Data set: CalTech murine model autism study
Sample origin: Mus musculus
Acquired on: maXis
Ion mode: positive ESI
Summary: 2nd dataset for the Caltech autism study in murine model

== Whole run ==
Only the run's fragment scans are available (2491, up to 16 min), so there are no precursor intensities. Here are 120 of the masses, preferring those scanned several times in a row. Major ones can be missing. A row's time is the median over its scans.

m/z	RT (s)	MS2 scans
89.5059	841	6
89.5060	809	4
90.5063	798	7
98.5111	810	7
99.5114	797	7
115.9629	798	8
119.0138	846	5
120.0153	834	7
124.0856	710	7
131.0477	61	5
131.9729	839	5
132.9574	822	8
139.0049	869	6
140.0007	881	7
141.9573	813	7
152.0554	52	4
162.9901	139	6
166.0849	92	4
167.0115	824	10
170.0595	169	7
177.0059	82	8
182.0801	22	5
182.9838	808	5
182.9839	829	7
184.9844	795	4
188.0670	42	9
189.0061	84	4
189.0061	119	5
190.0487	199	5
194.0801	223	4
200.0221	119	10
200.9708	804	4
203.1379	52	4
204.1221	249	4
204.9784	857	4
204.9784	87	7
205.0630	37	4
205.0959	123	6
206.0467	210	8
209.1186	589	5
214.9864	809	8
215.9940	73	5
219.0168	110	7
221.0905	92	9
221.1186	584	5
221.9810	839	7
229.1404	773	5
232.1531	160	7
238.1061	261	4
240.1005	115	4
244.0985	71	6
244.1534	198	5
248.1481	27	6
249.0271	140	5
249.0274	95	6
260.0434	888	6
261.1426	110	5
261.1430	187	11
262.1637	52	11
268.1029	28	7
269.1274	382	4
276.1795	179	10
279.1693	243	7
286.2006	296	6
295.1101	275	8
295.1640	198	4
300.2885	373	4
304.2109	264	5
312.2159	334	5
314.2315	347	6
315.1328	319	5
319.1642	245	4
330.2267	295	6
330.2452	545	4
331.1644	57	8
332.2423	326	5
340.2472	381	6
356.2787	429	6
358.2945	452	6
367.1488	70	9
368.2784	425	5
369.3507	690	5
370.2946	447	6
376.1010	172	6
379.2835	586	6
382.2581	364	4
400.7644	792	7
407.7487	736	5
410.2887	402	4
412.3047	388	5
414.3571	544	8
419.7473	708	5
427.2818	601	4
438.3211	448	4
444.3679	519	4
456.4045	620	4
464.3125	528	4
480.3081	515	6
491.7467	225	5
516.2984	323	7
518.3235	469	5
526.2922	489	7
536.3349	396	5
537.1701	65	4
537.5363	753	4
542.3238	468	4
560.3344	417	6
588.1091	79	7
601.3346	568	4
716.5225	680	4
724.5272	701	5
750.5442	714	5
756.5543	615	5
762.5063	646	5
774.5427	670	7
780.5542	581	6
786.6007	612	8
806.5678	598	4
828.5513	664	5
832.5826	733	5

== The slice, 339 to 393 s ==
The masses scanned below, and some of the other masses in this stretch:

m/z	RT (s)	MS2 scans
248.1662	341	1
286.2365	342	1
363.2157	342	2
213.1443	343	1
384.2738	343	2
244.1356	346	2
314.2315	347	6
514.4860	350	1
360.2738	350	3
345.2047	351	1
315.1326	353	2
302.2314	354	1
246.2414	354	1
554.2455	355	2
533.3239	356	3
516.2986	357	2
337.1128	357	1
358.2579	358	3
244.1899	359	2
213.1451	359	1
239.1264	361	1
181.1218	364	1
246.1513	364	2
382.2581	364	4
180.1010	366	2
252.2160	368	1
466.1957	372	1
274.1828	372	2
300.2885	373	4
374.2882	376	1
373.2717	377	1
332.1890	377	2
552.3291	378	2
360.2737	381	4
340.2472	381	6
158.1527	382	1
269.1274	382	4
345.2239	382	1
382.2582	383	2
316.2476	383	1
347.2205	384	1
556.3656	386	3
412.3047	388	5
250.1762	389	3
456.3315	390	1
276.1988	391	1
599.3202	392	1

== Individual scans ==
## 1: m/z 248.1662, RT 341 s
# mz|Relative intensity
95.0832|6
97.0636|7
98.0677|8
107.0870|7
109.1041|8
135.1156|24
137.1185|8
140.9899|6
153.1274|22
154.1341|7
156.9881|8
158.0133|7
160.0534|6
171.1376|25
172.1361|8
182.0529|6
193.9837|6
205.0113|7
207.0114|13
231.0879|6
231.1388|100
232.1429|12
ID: Neutral losses: NH3 to 231.1388. Fragments with one fitting formula: 153.1274 C10H17O+. Ranked ion formulas (unconfirmed): C12H26NO2S+ 0.21.

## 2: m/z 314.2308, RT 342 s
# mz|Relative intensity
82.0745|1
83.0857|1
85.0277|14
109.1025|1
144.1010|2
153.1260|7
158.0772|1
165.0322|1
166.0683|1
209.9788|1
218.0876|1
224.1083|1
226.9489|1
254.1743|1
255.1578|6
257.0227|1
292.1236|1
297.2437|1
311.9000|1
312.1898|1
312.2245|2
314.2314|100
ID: acylcarnitine; CAR 10:1; C17H31NO4; [M+H]+.
Fragment ions:
- m/z 83.0857 C6H11+
- m/z 85.0277 C4H5O2+
- m/z 144.1010 C7H14NO2+ loss of C10H18O2
- m/z 153.1260 C10H17O+ loss of C7H15NO3
- m/z 254.1743 C14H24NO3+ loss of C3H8O
- m/z 255.1578 C14H23O4+ loss of C3H9N
- m/z 314.2314 precursor

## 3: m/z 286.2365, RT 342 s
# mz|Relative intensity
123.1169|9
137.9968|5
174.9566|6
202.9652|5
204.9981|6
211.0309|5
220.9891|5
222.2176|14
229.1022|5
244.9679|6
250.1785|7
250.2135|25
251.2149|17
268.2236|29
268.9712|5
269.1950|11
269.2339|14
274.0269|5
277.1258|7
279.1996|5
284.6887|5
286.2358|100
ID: Ion C16H32NO3+, likely [M+H]+ of C16H31NO3; structure open.

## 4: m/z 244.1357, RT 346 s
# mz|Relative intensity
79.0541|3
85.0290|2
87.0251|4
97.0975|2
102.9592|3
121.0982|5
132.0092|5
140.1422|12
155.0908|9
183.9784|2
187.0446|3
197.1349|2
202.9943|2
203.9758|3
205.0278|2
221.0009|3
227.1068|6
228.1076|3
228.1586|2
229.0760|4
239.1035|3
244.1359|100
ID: Best ion formula, uncertain: C12H22NO2S+. A better scan would help confirm this.

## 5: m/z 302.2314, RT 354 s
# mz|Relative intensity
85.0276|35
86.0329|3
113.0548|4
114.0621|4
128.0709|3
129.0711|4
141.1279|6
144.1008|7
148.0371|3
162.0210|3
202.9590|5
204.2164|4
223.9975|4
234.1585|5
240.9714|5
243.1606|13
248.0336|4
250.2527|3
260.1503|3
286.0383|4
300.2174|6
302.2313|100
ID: Likely the lipid CAR 9:0 (C16H31NO4, [M+H]+).

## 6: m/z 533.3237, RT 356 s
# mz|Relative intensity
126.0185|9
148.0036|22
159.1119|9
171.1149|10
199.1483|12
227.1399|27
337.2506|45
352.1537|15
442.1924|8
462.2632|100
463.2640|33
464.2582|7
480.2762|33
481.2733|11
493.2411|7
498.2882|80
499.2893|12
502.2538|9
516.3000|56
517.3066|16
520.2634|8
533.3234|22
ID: Likely Taurocholic acid, CC(CCC(=O)NCCS(=O)(=O)O)C1CCC2C3C(O)CC4CC(O)CCC4(C)C3CC(O)C12C or a close isomer (C26H45NO7S, [M+NH4]+). Likely class: Steroids and steroid derivatives.
Fragment ions:
- m/z 126.0185 C5H4NO3+
- m/z 159.1119 C7H15N2O2+
- m/z 171.1149 C13H15+
- m/z 199.1483 C15H19+
- m/z 227.1399 C16H19O+
- m/z 462.2632 C26H40NO4S+
- m/z 480.2762 C26H42NO5S+ loss of 2 H2O + NH3
- m/z 481.2733 C25H41N2O5S+
- m/z 498.2882 C26H44NO6S+ loss of H2O + NH3
- m/z 533.3234 precursor
Ranked candidates for C26H45NO7S [M+NH4]+:
- 0.29 Taurocholic acid, CC(CCC(=O)NCCS(=O)(=O)O)C1CCC2C3C(O)CC4CC(O)CCC4(C)C3CC(O)C12C
- 0.09 CC(CCC(=O)NCCS(=O)(=O)O)C1CCC2C3(O)CCC4CC(O)CCC4(C)C3CC(O)C12C
- 0.05 CC(CCC(=O)NCCS(=O)(=O)O)C1CCC2C3C(O)CC4CC(O)CCC4(C)C3(O)CCC12C
- 0.05 CC1CC(O)CC2CC(O)C3C(CC(O)C4(C)C(C(C)CCC(=O)NCCS(=O)(=O)O)CCC34)C12
- 0.04 CC(CCC(=O)NCCS(=O)(=O)O)C1C(O)CC2C3C(O)CC4CC(O)CCC4(C)C3CCC21C
- 0.48 not listed

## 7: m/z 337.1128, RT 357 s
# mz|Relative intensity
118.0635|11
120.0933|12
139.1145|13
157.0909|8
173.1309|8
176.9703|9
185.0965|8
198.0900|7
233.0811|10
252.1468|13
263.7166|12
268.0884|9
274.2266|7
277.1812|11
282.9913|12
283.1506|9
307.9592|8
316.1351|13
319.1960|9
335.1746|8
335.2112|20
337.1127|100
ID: Ion formula C17H18N2NaO4+; adduct and structure open. Another ion of the same compound would help confirm this.

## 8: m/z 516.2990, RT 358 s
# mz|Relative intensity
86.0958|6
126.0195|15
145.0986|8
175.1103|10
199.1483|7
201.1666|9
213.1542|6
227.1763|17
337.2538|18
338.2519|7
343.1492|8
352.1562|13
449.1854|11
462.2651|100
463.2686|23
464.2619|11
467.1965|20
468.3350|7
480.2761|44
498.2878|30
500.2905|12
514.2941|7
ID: Appears at about the same time as scan 6, and the two masses fit one molecule, C26H45NO7S, as [M+NH4]+ there and [M+H]+ here. Likely Taurocholic acid, CC(CCC(=O)NCCS(=O)(=O)O)C1CCC2C3C(O)CC4CC(O)CCC4(C)C3CC(O)C12C or a close isomer (C26H45NO7S, [M+H]+).
Fragment ions:
- m/z 86.0958 C5H12N+
- m/z 175.1103 C12H15O+
- m/z 199.1483 C15H19+
- m/z 201.1666 C12H25S+
- m/z 227.1763 C17H23+
- m/z 462.2651 C26H40NO4S+ loss of 3 H2O
- m/z 464.2619 C22H42NO7S+ loss of C4H4
- m/z 480.2761 C26H42NO5S+ loss of 2 H2O
- m/z 498.2878 C26H44NO6S+ loss of H2O
Ranked candidates for C26H45NO7S [M+H]+:
- 0.17 Taurocholic acid, CC(CCC(=O)NCCS(=O)(=O)O)C1CCC2C3C(O)CC4CC(O)CCC4(C)C3CC(O)C12C
- 0.13 CC(CCC(=O)NCCS(=O)(=O)O)C1CCC2C3(O)CCC4CC(O)CCC4(C)C3CC(O)C12C
- 0.04 taurohyocholic acid, CC(CCC(=O)NCCS(=O)(=O)O)C1CCC2C3C(O)C(O)C4CC(O)CCC4(C)C3CCC12C
- 0.66 not listed

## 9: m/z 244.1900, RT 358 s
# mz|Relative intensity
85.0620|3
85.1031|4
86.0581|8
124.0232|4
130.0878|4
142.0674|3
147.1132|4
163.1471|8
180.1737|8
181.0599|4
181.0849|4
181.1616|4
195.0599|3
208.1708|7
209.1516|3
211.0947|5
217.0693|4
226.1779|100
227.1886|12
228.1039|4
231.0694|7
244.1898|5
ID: Ion C13H26NO3+, likely [M+H]+ of C13H25NO3; structure open.
Fragment ions:
- m/z 86.0581 C4H8NO+ loss of C9H18O2
- m/z 163.1471 C12H19+
- m/z 180.1737 C12H22N+ loss of CH2O2 + H2O
- m/z 226.1779 C13H24NO2+ loss of H2O
- m/z 244.1898 precursor

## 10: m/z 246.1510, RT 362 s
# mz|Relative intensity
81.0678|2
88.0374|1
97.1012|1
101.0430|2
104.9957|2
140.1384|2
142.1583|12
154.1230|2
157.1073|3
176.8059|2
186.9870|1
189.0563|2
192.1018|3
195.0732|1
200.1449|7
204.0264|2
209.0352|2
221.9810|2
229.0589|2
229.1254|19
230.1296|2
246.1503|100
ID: Best ion formula, uncertain: C12H24NO2S+.
Fragment ions:
- m/z 88.0374 C3H6NO2+ loss of C9H18S
- m/z 97.1012 C7H13+ loss of C5H11NO2S
- m/z 142.1583 C9H20N+ loss of C3H4O2S
- m/z 200.1449 C11H22NS+ loss of CH2O2
- m/z 229.1254 C12H21O2S+ loss of NH3
- m/z 246.1503 precursor

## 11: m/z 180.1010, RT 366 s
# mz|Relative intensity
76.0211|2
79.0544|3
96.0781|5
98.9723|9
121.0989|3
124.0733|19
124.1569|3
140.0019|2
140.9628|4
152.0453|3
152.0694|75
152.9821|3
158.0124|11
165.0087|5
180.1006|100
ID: Ion C10H14NO2+, likely [M+H]+ of C10H13NO2; structure open. A better scan would help confirm this.
Fragment ions:
- m/z 79.0544 C6H7+ loss of C4H7NO2
- m/z 152.0694 C8H10NO2+ loss of C2H4
- m/z 180.1006 precursor

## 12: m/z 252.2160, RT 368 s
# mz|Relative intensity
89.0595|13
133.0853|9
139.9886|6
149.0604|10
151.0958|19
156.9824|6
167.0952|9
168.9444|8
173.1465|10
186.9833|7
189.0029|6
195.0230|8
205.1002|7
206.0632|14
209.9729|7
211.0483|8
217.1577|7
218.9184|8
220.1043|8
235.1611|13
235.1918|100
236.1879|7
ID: Unassigned.

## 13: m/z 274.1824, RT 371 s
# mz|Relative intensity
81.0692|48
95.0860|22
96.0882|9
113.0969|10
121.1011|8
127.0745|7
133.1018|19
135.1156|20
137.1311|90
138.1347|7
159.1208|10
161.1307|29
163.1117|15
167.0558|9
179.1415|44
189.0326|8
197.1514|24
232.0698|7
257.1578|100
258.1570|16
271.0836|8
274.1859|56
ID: Fragments with one fitting formula: 163.1117 C11H15O+, 121.1011 C9H13+, 95.0860 C7H11+, 81.0692 C6H9+.

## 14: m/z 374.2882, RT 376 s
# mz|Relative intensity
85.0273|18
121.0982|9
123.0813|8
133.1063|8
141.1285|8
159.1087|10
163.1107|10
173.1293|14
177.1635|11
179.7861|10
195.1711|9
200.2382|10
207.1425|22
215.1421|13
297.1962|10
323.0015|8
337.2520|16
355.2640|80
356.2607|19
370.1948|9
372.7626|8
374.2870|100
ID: Best ion formula, uncertain: C20H40NO5+. A better scan would help confirm this. Much of the strong signal is not assigned to this ion.

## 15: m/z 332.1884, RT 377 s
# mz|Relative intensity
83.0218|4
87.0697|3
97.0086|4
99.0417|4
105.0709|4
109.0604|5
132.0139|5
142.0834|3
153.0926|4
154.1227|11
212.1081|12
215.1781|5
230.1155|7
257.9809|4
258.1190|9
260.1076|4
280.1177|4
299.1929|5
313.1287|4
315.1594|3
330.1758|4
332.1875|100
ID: Neutral losses: NH3 to 315.1594. Fragments with one fitting formula: 154.1227 C9H16NO+.

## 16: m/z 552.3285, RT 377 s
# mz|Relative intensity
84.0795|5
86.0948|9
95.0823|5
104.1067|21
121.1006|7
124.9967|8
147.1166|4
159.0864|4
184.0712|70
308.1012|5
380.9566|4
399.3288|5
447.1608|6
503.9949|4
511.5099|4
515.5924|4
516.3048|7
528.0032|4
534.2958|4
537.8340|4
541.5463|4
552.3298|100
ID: Ion formula C26H51NO9P+; adduct and structure open. Likely class: Glycerophospholipids.
Fragment ions:
- m/z 84.0795 C5H10N+
- m/z 86.0948 C5H12N+
- m/z 104.1067 C5H14NO+
- m/z 121.1006 C9H13+
- m/z 147.1166 C11H15+
- m/z 184.0712 C5H15NO4P+
- m/z 516.3048 C26H47NO7P+ loss of 2 H2O
- m/z 552.3298 precursor

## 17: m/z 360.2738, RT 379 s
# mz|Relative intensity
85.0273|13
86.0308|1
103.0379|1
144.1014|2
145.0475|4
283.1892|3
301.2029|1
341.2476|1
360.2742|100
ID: acylcarnitine; CAR 12:0;O; C19H37NO5; [M+H]+.
Fragment ions:
- m/z 85.0273 C4H5O2+
- m/z 103.0379 C4H7O3+
- m/z 144.1014 C7H14NO2+
- m/z 145.0475 C6H9O4+
- m/z 283.1892 C16H27O4+
- m/z 360.2742 precursor

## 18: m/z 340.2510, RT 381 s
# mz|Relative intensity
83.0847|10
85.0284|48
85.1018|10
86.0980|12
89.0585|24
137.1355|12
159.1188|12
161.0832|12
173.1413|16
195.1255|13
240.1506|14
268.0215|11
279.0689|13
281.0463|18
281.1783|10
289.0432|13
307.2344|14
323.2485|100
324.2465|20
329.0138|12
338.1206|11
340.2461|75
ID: Neutral losses: C3H9N to 281.1783. Fragments with one fitting formula: 89.0585 C4H9O2+, 85.1018 C6H13+, 85.0284 C4H5O2+, 83.0847 C6H11+.

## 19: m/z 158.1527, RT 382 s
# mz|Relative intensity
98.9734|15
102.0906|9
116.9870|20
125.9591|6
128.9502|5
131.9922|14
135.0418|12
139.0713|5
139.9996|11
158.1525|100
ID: Best ion formula, uncertain: C9H20NO+. A better scan would help confirm this.

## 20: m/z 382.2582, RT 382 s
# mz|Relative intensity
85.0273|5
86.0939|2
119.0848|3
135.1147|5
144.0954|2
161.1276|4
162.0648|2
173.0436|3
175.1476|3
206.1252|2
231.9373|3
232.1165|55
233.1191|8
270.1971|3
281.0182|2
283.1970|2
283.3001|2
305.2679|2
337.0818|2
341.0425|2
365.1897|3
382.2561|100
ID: Elutes with scan 17, and together they fit one molecule, C19H37NO5, as [M+H]+ there and [M+Na]+ here. Going by this scan only: Best ion formula, uncertain: C21H36NO5+. A better scan would help confirm this.
Fragment ions:
- m/z 85.0273 C4H5O2+
- m/z 119.0848 C9H11+
- m/z 135.1147 C10H15+
- m/z 173.0436 C7H9O5+
- m/z 175.1476 C13H19+
- m/z 232.1165 C10H18NO5+ loss of C11H18
- m/z 382.2561 precursor

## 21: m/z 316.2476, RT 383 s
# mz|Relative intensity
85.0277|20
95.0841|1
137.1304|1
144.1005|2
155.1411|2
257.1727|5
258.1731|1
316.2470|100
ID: Fragments are those of a acylcarnitine. Mass fits CAR 10:0, C17H33NO4, as [M+H]+.
Fragment ions:
- m/z 85.0277 C4H5O2+
- m/z 144.1005 C7H14NO2+ loss of C10H20O2
- m/z 155.1411 C10H19O+ loss of C7H15NO3
- m/z 257.1727 C14H25O4+ loss of C3H9N
- m/z 316.2470 precursor

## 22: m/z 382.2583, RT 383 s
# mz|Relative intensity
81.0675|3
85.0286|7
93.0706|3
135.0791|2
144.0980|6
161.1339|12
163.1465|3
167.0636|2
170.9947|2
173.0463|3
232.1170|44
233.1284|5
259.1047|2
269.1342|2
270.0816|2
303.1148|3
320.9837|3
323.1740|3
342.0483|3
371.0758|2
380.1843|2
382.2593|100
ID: Elutes with scan 17, and together they fit one molecule, C19H37NO5, as [M+H]+ there and [M+Na]+ here. Going by this scan only: Best ion formula, uncertain: C21H36NO5+. A better scan would help confirm this.
Fragment ions:
- m/z 85.0286 C4H5O2+
- m/z 93.0706 C7H9+
- m/z 135.0791 C9H11O+
- m/z 163.1465 C12H19+
- m/z 232.1170 C10H18NO5+ loss of C11H18
- m/z 269.1342 C14H21O5+ loss of C7H15N
- m/z 382.2593 precursor

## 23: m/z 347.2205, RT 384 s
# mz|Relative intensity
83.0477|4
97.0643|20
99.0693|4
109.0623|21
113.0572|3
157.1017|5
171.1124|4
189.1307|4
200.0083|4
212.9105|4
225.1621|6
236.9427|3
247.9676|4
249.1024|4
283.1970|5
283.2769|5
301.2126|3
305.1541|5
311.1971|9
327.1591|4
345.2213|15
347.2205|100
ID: Ion C21H31O4+, likely [M+H]+ of C21H30O4; structure open.

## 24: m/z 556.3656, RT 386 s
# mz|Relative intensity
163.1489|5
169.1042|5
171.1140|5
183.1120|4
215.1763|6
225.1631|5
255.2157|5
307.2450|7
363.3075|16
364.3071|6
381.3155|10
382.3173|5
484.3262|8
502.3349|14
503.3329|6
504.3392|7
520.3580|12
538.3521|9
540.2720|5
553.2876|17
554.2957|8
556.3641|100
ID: Ion C30H54NO6S+, likely [M+H]+ of C30H53NO6S; structure open. A better scan would help confirm this.
Fragment ions:
- m/z 169.1042 C10H17S+
- m/z 215.1763 C16H23+
- m/z 225.1631 C17H21+
- m/z 502.3349 C30H48NO3S+ loss of 3 H2O
- m/z 503.3329 C27H51O6S+ loss of C3H3N
- m/z 520.3580 C30H50NO6+
- m/z 538.3521 C30H52NO5S+ loss of H2O
- m/z 556.3641 precursor

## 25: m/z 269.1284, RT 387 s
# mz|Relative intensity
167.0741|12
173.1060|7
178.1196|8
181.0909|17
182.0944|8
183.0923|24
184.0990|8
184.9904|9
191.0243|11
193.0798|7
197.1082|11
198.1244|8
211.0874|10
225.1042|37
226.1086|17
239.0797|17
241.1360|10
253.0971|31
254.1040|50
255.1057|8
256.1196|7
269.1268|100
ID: Ion C16H17N2O2+, likely [M+H]+ of C16H16N2O2; structure open.

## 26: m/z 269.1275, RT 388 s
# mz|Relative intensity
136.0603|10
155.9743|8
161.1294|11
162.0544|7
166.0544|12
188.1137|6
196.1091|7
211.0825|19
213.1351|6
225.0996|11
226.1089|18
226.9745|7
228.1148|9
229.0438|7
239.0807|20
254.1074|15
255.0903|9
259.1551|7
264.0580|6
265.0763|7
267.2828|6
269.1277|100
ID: Ion C16H17N2O2+, likely [M+H]+ of C16H16N2O2; structure open.

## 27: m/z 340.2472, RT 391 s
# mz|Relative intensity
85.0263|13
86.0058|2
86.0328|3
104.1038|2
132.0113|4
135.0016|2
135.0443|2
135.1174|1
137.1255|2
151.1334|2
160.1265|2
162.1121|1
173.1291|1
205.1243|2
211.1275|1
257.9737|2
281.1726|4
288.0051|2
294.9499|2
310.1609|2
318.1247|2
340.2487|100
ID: Best ion formula, uncertain: C19H34NO4+.

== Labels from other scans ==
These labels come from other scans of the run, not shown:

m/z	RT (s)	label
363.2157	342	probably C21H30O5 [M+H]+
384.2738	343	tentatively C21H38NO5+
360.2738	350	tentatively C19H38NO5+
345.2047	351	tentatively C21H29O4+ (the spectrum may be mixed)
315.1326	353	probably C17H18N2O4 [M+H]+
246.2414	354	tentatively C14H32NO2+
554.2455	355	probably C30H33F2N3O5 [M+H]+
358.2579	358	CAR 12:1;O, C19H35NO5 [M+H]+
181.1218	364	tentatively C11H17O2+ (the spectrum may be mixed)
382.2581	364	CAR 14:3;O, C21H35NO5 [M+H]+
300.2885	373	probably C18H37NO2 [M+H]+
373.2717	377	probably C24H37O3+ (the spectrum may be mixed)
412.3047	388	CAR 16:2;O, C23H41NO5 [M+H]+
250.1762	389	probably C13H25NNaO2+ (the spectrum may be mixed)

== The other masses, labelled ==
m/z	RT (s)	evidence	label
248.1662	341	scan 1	unknown
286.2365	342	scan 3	probably C16H31NO3 [M+H]+
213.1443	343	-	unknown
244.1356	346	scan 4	tentatively C12H22NO2S+
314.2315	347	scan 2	CAR 10:1, C17H31NO4 [M+H]+
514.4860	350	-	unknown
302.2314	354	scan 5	likely CAR 9:0, C16H31NO4 [M+H]+
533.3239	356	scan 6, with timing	probably [M+NH4]+ of the molecule that gives 516.2986 (likely Taurocholic acid or an isomer)
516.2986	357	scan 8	likely Taurocholic acid or an isomer, C26H45NO7S [M+H]+
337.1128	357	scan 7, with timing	probably [M+Na]+ of the molecule that gives 315.1326 (C17H18N2O4)
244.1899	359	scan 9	probably C13H25NO3 [M+H]+
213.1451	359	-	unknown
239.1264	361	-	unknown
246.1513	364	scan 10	tentatively C12H24NO2S+
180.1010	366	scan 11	probably C10H13NO2 [M+H]+
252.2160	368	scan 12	unknown
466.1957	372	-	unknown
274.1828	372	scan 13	unknown
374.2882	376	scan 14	tentatively C20H40NO5+ (the spectrum may be mixed)
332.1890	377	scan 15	unknown
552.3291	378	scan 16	C26H51NO9P+
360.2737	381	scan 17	CAR 12:0;O, C19H37NO5 [M+H]+
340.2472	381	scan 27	tentatively C19H34NO4+
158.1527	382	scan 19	tentatively C9H20NO+
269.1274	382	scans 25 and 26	probably C16H16N2O2 [M+H]+
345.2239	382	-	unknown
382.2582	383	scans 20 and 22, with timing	tentatively C21H36NO5+, though it may just be [M+Na]+ of the molecule that gives 360.2737 (CAR 12:0;O)
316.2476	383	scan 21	CAR 10:0, C17H33NO4 [M+H]+
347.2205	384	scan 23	probably C21H30O4 [M+H]+
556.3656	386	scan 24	probably C30H53NO6S [M+H]+
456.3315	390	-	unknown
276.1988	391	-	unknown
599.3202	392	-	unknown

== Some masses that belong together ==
- At 353 s, 2 masses probably come from one molecule, C17H18N2O4: 315.1326 [M+H]+ and 337.1128 [M+Na]+.
- At 357 s, 2 masses probably come from one molecule, likely Taurocholic acid or an isomer (C26H45NO7S): 516.2986 [M+H]+ and 533.3239 [M+NH4]+.